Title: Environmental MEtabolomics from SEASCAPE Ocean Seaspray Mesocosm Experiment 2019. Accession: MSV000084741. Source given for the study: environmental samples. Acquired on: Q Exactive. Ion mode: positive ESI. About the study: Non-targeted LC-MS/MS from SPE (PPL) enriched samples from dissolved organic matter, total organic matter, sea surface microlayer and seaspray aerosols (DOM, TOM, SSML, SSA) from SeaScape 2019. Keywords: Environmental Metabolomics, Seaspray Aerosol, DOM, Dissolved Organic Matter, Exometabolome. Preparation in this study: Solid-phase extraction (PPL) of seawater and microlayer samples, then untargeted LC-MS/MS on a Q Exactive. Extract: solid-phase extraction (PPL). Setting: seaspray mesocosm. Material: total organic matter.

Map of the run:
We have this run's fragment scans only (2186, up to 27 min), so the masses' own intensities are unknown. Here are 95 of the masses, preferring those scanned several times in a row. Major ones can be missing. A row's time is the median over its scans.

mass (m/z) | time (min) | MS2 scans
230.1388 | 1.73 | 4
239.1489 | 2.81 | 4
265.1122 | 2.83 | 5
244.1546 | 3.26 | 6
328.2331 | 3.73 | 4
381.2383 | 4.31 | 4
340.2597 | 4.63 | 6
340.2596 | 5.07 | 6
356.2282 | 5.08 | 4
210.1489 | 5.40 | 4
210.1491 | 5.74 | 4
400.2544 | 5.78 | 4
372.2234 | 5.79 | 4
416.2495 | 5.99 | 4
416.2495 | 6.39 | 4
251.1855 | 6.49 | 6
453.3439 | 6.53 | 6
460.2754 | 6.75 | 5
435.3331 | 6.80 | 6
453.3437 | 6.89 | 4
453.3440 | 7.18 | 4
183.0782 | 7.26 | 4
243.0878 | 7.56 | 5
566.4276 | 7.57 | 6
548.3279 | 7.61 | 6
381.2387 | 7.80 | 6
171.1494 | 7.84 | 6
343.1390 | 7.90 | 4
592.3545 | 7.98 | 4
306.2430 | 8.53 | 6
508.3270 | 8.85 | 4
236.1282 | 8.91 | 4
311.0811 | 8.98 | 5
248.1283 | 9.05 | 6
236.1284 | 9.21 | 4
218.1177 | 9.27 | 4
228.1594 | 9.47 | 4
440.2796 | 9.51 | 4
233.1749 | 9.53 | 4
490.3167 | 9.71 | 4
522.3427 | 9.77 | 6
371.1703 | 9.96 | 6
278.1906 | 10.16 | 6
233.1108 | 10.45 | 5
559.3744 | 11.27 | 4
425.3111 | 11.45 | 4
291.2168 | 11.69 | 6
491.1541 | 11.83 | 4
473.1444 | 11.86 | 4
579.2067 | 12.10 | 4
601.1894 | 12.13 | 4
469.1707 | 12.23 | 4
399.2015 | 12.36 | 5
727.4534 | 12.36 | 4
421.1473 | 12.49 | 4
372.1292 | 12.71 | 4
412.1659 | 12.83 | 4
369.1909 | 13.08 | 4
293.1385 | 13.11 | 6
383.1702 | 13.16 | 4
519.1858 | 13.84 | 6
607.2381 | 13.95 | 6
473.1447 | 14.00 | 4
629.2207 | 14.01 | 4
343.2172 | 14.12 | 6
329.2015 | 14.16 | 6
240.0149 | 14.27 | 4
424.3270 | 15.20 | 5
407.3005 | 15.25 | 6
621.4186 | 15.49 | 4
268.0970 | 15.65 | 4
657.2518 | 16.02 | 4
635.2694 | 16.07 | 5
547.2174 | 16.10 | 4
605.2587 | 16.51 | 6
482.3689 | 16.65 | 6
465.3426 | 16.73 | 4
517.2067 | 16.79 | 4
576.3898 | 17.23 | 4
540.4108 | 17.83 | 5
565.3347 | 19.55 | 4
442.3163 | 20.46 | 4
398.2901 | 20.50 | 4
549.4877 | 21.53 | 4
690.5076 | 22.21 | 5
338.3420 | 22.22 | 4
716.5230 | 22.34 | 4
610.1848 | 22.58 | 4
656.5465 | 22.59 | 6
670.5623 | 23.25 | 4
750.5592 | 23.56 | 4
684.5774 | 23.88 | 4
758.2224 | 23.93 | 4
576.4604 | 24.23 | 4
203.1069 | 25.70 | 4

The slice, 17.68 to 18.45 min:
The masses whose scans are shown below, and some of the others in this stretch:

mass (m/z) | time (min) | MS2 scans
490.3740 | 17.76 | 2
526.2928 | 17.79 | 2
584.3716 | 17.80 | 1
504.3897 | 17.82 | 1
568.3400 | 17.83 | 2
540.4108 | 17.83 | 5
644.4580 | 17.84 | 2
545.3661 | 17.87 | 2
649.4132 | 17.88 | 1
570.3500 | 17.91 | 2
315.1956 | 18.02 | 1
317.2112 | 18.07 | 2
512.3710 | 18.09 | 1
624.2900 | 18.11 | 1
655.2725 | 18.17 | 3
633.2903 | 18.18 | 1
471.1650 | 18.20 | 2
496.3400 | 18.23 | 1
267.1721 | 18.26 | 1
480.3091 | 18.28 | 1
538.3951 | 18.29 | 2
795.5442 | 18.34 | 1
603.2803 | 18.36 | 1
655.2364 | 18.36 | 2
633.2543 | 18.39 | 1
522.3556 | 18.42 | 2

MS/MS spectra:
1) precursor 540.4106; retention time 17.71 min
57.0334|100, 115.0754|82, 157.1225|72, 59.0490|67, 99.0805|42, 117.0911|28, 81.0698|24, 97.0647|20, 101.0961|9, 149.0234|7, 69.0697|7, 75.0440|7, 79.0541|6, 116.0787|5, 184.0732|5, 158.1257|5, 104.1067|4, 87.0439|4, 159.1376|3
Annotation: Ion C27H58NO9+, likely [M+NH4]+ of C27H54O9; structure open. Class: Organooxygen compounds.
Chance of each structure for C27H54O9 [M+NH4]+:
- C=CCOCC(C)OCC(C)OCC(C)OCC(C)OCC(C)OCC(C)OCC(C)OCC(C)O (in silico) (0.19)
- C=CCOC(C)COC(C)COC(C)COC(C)COC(C)COC(C)COC(C)COC(C)CO (in silico) (0.03)
- other (0.78)
Peaks:
- 57.0334: C3H5O+
- 59.0490: C3H7O+
- 69.0697: C5H9+
- 75.0440: C3H7O2+
- 79.0541: C6H7+
- 81.0698: C6H9+
- 97.0647: C6H9O+
- 99.0805: C6H11O+
- 101.0961: C6H13O+
- 115.0754: C6H11O2+
- 117.0911: C6H13O2+
- 149.0234: C8H5O3+
- 157.1225: C9H17O2+

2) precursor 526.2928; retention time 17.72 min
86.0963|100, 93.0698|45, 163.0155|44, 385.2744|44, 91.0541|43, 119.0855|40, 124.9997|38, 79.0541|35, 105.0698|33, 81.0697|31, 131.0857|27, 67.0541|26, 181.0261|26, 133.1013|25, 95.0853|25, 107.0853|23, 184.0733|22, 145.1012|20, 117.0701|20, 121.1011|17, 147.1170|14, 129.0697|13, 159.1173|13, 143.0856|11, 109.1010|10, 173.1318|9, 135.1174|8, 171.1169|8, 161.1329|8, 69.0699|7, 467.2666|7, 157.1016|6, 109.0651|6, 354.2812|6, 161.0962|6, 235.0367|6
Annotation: Ion formula C27H45NO7P+; adduct and structure open. Class: Glycerophospholipids.
Peaks:
- 67.0541: C5H7+
- 69.0699: C5H9+
- 79.0541: C6H7+
- 81.0697: C6H9+
- 86.0963: C5H12N+
- 91.0541: C7H7+
- 93.0698: C7H9+
- 95.0853: C7H11+
- 105.0698: C8H9+
- 107.0853: C8H11+
- 109.0651: C7H9O+
- 109.1010: C8H13+
- 117.0701: C9H9+
- 119.0855: C9H11+
- 121.1011: C9H13+
- 124.9997: C2H6O4P+
- 129.0697: C10H9+
- 131.0857: C10H11+
- 133.1013: C10H13+
- 135.1174: C10H15+
- 143.0856: C11H11+
- 145.1012: C11H13+
- 147.1170: C11H15+
- 157.1016: C12H13+
- 159.1173: C12H15+
- 161.0962: C11H13O+
- 161.1329: C12H17+
- 163.0155: C5H8O4P+
- 171.1169: C13H15+
- 173.1318: C13H17+
- 181.0261: C5H10O5P+
- 184.0733: C5H15NO4P+
- 235.0367: C8H12O6P+
- 385.2744: C25H37O3+

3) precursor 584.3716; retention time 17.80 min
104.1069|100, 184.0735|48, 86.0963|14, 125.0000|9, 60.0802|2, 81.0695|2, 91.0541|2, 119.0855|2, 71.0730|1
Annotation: LPC 23:5, C31H54NO7P, [M+H]+; lysophosphatidylcholine by its class-specific fragments. The chain is known only by its carbons and double bonds.
Peaks:
- 86.0963: C5H12N+
- 104.1069: C5H14NO+
- 125.0000: C2H6O4P+
- 184.0735: C5H15NO4P+

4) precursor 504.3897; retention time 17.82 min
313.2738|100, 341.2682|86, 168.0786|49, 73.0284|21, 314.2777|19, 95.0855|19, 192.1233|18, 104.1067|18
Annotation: Formula only (level 4): ion C27H54NO7+; adduct uncertain.
Peaks:
- 73.0284: C3H5O2+
- 95.0855: C7H11+
- 168.0786: C9H12O3+•
- 192.1233: C8H18NO4+
- 313.2738: C19H37O3+
- 341.2682: C20H37O4+

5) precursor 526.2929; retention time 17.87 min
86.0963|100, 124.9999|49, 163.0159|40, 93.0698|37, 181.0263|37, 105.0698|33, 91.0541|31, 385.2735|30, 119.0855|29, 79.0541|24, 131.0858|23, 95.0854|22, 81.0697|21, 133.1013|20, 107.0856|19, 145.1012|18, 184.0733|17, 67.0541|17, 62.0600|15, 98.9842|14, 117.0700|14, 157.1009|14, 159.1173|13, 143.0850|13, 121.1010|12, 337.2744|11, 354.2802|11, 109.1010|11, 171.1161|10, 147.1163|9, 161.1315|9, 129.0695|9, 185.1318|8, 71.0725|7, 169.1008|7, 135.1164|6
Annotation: Ion formula probably C27H45NO7P+. Class: Glycerophospholipids.
Peaks:
- 62.0600: C2H8NO+
- 67.0541: C5H7+
- 79.0541: C6H7+
- 81.0697: C6H9+
- 86.0963: C5H12N+
- 91.0541: C7H7+
- 93.0698: C7H9+
- 95.0854: C7H11+
- 98.9842: H4O4P+
- 105.0698: C8H9+
- 107.0856: C8H11+
- 109.1010: C8H13+
- 117.0700: C9H9+
- 119.0855: C9H11+
- 121.1010: C9H13+
- 124.9999: C2H6O4P+
- 129.0695: C10H9+
- 131.0858: C10H11+
- 133.1013: C10H13+
- 135.1164: C10H15+
- 143.0850: C11H11+
- 145.1012: C11H13+
- 147.1163: C11H15+
- 157.1009: C12H13+
- 159.1173: C12H15+
- 161.1315: C12H17+
- 163.0159: C5H8O4P+
- 169.1008: C13H13+
- 171.1161: C13H15+
- 181.0263: C5H10O5P+
- 184.0733: C5H15NO4P+
- 185.1318: C14H17+
- 337.2744: C21H37O3+
- 354.2802: C24H36NO+
- 385.2735: C25H37O3+

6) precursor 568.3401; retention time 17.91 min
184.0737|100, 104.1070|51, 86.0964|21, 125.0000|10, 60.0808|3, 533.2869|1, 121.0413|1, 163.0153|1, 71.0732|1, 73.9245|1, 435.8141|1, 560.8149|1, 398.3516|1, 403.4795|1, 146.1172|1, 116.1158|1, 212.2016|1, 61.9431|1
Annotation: lysophosphatidylcholine; LPC 22:6; C30H50NO7P; [M+H]+.
Peaks:
- 86.0964: C5H12N+
- 104.1070: C5H14NO+
- 125.0000: C2H6O4P+
- 184.0737: C5H15NO4P+

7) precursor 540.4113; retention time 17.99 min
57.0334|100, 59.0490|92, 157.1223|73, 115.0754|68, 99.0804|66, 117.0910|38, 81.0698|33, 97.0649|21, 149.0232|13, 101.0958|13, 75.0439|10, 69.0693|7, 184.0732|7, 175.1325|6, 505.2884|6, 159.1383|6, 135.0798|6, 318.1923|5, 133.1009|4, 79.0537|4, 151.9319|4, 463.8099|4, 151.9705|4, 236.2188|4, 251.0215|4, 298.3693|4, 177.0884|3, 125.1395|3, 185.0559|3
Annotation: Ion C27H58NO9+, likely [M+NH4]+ of C27H54O9; structure open. Class: Organooxygen compounds.
Chance of each structure for C27H54O9 [M+NH4]+:
- C=CCOCC(C)OCC(C)OCC(C)OCC(C)OCC(C)OCC(C)OCC(C)OCC(C)O (in silico) (0.19)
- C=CCOC(C)COC(C)COC(C)COC(C)COC(C)COC(C)COC(C)COC(C)CO (in silico) (0.03)
- other (0.78)
Peaks:
- 57.0334: C3H5O+
- 59.0490: C3H7O+
- 69.0693: C5H9+
- 75.0439: C3H7O2+
- 79.0537: C6H7+
- 81.0698: C6H9+
- 97.0649: C6H9O+
- 99.0804: C6H11O+
- 101.0958: C6H13O+
- 115.0754: C6H11O2+
- 117.0910: C6H13O2+
- 133.1009: C10H13+
- 135.0798: C9H11O+
- 149.0232: C8H5O3+
- 157.1223: C9H17O2+
- 159.1383: C9H19O2+
- 175.1325: C9H19O3+

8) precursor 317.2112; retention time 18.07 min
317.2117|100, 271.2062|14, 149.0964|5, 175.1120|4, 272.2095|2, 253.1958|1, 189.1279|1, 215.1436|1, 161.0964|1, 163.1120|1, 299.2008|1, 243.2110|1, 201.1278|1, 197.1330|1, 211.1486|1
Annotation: Ion formula C20H29O3+; adduct and structure open. Class: Prenol lipids.
Peaks:
- 149.0964: C10H13O+
- 161.0964: C11H13O+
- 163.1120: C11H15O+
- 175.1120: C12H15O+
- 189.1279: C13H17O+
- 197.1330: C15H17+
- 201.1278: C14H17O+
- 215.1436: C15H19O+
- 243.2110: C18H27+ (loss of C2H2O3)
- 253.1958: C19H25+ (loss of CH2O2 + H2O)
- 271.2062: C19H27O+ (loss of CH2O2)
- 299.2008: C20H27O2+ (loss of H2O)
- 317.2117: C20H29O3+ (precursor)

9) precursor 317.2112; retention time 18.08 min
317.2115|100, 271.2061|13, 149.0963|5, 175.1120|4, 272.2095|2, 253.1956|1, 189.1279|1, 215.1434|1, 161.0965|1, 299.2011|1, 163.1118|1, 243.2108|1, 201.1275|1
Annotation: Ion formula C20H29O3+; adduct and structure open. Class: Prenol lipids.
Peaks:
- 149.0963: C10H13O+
- 161.0965: C11H13O+
- 163.1118: C11H15O+
- 175.1120: C12H15O+
- 189.1279: C13H17O+
- 215.1434: C15H19O+
- 243.2108: C18H27+ (loss of C2H2O3)
- 253.1956: C19H25+ (loss of CH2O2 + H2O)
- 271.2061: C19H27O+ (loss of CH2O2)
- 299.2011: C20H27O2+ (loss of H2O)
- 317.2115: C20H29O3+ (precursor)

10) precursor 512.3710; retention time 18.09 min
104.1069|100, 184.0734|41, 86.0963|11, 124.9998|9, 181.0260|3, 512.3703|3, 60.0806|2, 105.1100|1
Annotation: Ion formula C25H55NO7P+; adduct and structure open. Class: Glycerophospholipids.
Peaks:
- 86.0963: C5H12N+
- 104.1069: C5H14NO+
- 124.9998: C2H6O4P+
- 184.0734: C5H15NO4P+
- 512.3703: C25H55NO7P+ (precursor)

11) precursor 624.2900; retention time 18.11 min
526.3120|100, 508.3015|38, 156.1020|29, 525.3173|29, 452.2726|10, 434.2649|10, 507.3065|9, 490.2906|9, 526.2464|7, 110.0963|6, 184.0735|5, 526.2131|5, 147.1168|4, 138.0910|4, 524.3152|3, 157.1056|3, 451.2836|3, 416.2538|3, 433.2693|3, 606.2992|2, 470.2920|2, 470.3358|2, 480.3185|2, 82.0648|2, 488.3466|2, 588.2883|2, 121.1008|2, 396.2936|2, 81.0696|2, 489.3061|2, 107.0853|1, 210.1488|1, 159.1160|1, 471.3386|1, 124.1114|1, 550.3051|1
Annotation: Losses from the precursor: H3PO4 to 526.3120. Low-mass fragments fit 156.1020 C8H14NO2+, 110.0963 C7H12N+. No formula scored well. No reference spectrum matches.

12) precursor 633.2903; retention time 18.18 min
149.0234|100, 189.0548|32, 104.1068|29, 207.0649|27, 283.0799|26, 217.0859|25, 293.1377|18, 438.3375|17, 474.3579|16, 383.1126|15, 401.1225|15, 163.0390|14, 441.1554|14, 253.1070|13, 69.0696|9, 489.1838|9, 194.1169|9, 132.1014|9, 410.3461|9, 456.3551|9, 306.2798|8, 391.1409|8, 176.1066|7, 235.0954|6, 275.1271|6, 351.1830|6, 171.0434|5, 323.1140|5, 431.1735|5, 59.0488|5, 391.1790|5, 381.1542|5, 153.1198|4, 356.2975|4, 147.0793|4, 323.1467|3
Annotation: Ion formula probably C33H45O12+.
Peaks:
- 59.0488: C3H7O+
- 69.0696: C5H9+
- 149.0234: C8H5O3+
- 163.0390: C9H7O3+
- 171.0434: C11H7O2+
- 189.0548: C11H9O3+
- 207.0649: C11H11O4+
- 217.0859: C13H13O3+
- 253.1070: C13H17O5+
- 275.1271: C16H19O4+
- 293.1377: C16H21O5+
- 381.1542: C19H25O8+
- 383.1126: C21H19O7+
- 401.1225: C21H21O8+
- 441.1554: C24H25O8+

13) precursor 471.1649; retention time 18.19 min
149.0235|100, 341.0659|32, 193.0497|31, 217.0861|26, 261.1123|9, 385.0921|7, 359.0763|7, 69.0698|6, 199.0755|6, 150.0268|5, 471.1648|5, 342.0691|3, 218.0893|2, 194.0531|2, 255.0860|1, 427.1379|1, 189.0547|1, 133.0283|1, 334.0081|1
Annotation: Ion formula probably C25H27O9+. Possibly formed in the source.
Peaks:
- 69.0698: C5H9+
- 149.0235: C8H5O3+
- 193.0497: C10H9O4+
- 199.0755: C13H11O2+
- 217.0861: C13H13O3+
- 261.1123: C15H17O4+
- 341.0659: C18H13O7+
- 359.0763: C18H15O8+
- 385.0921: C20H17O8+ (loss of C5H10O)
- 471.1648: C25H27O9+ (precursor)

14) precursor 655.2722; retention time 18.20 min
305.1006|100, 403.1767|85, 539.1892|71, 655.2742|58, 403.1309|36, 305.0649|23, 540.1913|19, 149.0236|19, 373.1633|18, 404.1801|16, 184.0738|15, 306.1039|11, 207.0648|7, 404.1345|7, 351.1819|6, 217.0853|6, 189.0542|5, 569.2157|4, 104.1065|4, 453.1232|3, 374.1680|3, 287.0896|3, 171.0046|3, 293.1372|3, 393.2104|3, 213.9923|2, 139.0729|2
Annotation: Ion C33H44NaO12+, likely [M+Na]+ of C33H44O12; structure open.
Peaks:
- 149.0236: C8H5O3+
- 189.0542: C11H9O3+
- 207.0648: C11H11O4+
- 217.0853: C13H13O3+
- 305.0649: C15H13O7+
- 305.1006: C14H18NaO6+
- 373.1633: C19H26NaO6+
- 539.1892: C27H32NaO10+
- 655.2742: C33H44NaO12+ (precursor)

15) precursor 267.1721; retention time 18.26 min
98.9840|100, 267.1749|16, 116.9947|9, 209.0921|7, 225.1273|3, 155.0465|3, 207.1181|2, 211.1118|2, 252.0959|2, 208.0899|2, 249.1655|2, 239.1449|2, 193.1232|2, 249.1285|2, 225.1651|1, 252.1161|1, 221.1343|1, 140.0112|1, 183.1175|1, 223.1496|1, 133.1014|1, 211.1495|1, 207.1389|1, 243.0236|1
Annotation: [M+H]+ of C12H27O4P, probably Tributyl phosphate, CCCCOP(=O)(OCCCC)OCCCC. Class: Organic phosphoric acids and derivatives. A better scan would help confirm this.
Chance of each structure for C12H27O4P [M+H]+:
- Tributyl phosphate, CCCCOP(=O)(OCCCC)OCCCC (0.76)
- Triisobutyl phosphate, CC(C)COP(=O)(OCC(C)C)OCC(C)C (0.03)
- other (0.21)
Peaks:
- 98.9840: H4O4P+
- 267.1749: C12H28O4P+ (precursor)

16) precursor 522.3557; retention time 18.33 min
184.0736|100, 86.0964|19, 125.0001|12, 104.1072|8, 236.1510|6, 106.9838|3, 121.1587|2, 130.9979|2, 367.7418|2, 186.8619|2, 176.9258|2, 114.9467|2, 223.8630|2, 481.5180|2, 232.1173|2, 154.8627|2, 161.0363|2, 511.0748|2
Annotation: lysophosphatidylcholine; LPC 18:1; C26H52NO7P; [M+H]+. Double-bond position and branching are not determined.
Peaks:
- 86.0964: C5H12N+
- 104.1072: C5H14NO+
- 125.0001: C2H6O4P+
- 184.0736: C5H15NO4P+

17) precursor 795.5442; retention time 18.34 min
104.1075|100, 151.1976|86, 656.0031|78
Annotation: Ion formula probably C39H80NaO14+. This ion alone may not settle the call.

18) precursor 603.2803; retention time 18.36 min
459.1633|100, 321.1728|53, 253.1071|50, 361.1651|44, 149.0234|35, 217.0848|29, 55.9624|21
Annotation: Ion formula probably C32H43O11+. This ion alone may not settle the call.

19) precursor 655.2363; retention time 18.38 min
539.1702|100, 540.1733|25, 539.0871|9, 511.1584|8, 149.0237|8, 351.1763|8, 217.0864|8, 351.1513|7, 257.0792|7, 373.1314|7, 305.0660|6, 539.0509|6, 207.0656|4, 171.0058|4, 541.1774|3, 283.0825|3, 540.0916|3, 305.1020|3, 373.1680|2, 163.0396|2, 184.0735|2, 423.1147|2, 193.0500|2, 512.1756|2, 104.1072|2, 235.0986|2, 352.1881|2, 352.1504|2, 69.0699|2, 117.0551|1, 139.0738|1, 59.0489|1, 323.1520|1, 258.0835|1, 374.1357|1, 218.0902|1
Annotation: Ion formula probably C32H40NaO13+. A better scan would help confirm this.

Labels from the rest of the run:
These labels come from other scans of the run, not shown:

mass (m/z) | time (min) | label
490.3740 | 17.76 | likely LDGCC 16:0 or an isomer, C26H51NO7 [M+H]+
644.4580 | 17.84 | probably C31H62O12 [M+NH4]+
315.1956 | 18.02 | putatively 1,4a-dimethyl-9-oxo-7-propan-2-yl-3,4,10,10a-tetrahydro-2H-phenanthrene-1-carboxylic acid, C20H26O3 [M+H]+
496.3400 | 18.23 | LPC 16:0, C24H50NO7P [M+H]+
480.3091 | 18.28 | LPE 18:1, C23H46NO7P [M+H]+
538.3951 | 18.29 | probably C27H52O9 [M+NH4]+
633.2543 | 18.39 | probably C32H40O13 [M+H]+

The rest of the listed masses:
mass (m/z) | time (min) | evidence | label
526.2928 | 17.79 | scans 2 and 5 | C27H45NO7P+
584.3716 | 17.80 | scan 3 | LPC 23:5, C31H54NO7P [M+H]+
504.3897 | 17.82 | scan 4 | C27H54NO7+
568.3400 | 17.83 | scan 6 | LPC 22:6, C30H50NO7P [M+H]+
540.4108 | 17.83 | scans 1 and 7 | probably C27H54O9 [M+NH4]+
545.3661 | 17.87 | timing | probably [M+Na]+ of the molecule that gives 540.4108 (C27H54O9)
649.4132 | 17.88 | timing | probably [M+Na]+ of the molecule that gives 644.4580 (C31H62O12)
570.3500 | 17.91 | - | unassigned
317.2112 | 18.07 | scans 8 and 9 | C20H29O3+
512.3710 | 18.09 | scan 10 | C25H55NO7P+
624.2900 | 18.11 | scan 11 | unassigned
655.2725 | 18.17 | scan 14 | probably C33H44O12 [M+Na]+
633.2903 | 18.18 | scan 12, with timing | probably [M+H]+ of the molecule that gives 655.2725 (C33H44O12)
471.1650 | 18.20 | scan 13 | tentatively C25H27O9+
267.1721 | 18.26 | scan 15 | likely Tributyl phosphate, C12H27O4P [M+H]+, usually a lab contaminant
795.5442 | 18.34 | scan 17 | tentatively C39H80NaO14+
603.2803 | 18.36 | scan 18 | tentatively C32H43O11+
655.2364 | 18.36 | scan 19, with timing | probably [M+Na]+ of the molecule that gives 633.2543 (C32H40O13)
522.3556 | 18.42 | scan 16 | LPC 18:1, C26H52NO7P [M+H]+

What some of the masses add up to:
- At 17.83 min, 2 masses probably come from one molecule, C27H54O9: 540.4108 [M+NH4]+ and 545.3661 [M+Na]+.
- At 17.84 min, 2 masses probably come from one molecule, C31H62O12: 644.4580 [M+NH4]+ and 649.4132 [M+Na]+.
- At 18.17 min, 2 masses probably come from one molecule, C33H44O12: 655.2725 [M+Na]+ and 633.2903 [M+H]+.
- At 18.39 min, 2 masses probably come from one molecule, C32H40O13: 633.2543 [M+H]+ and 655.2364 [M+Na]+.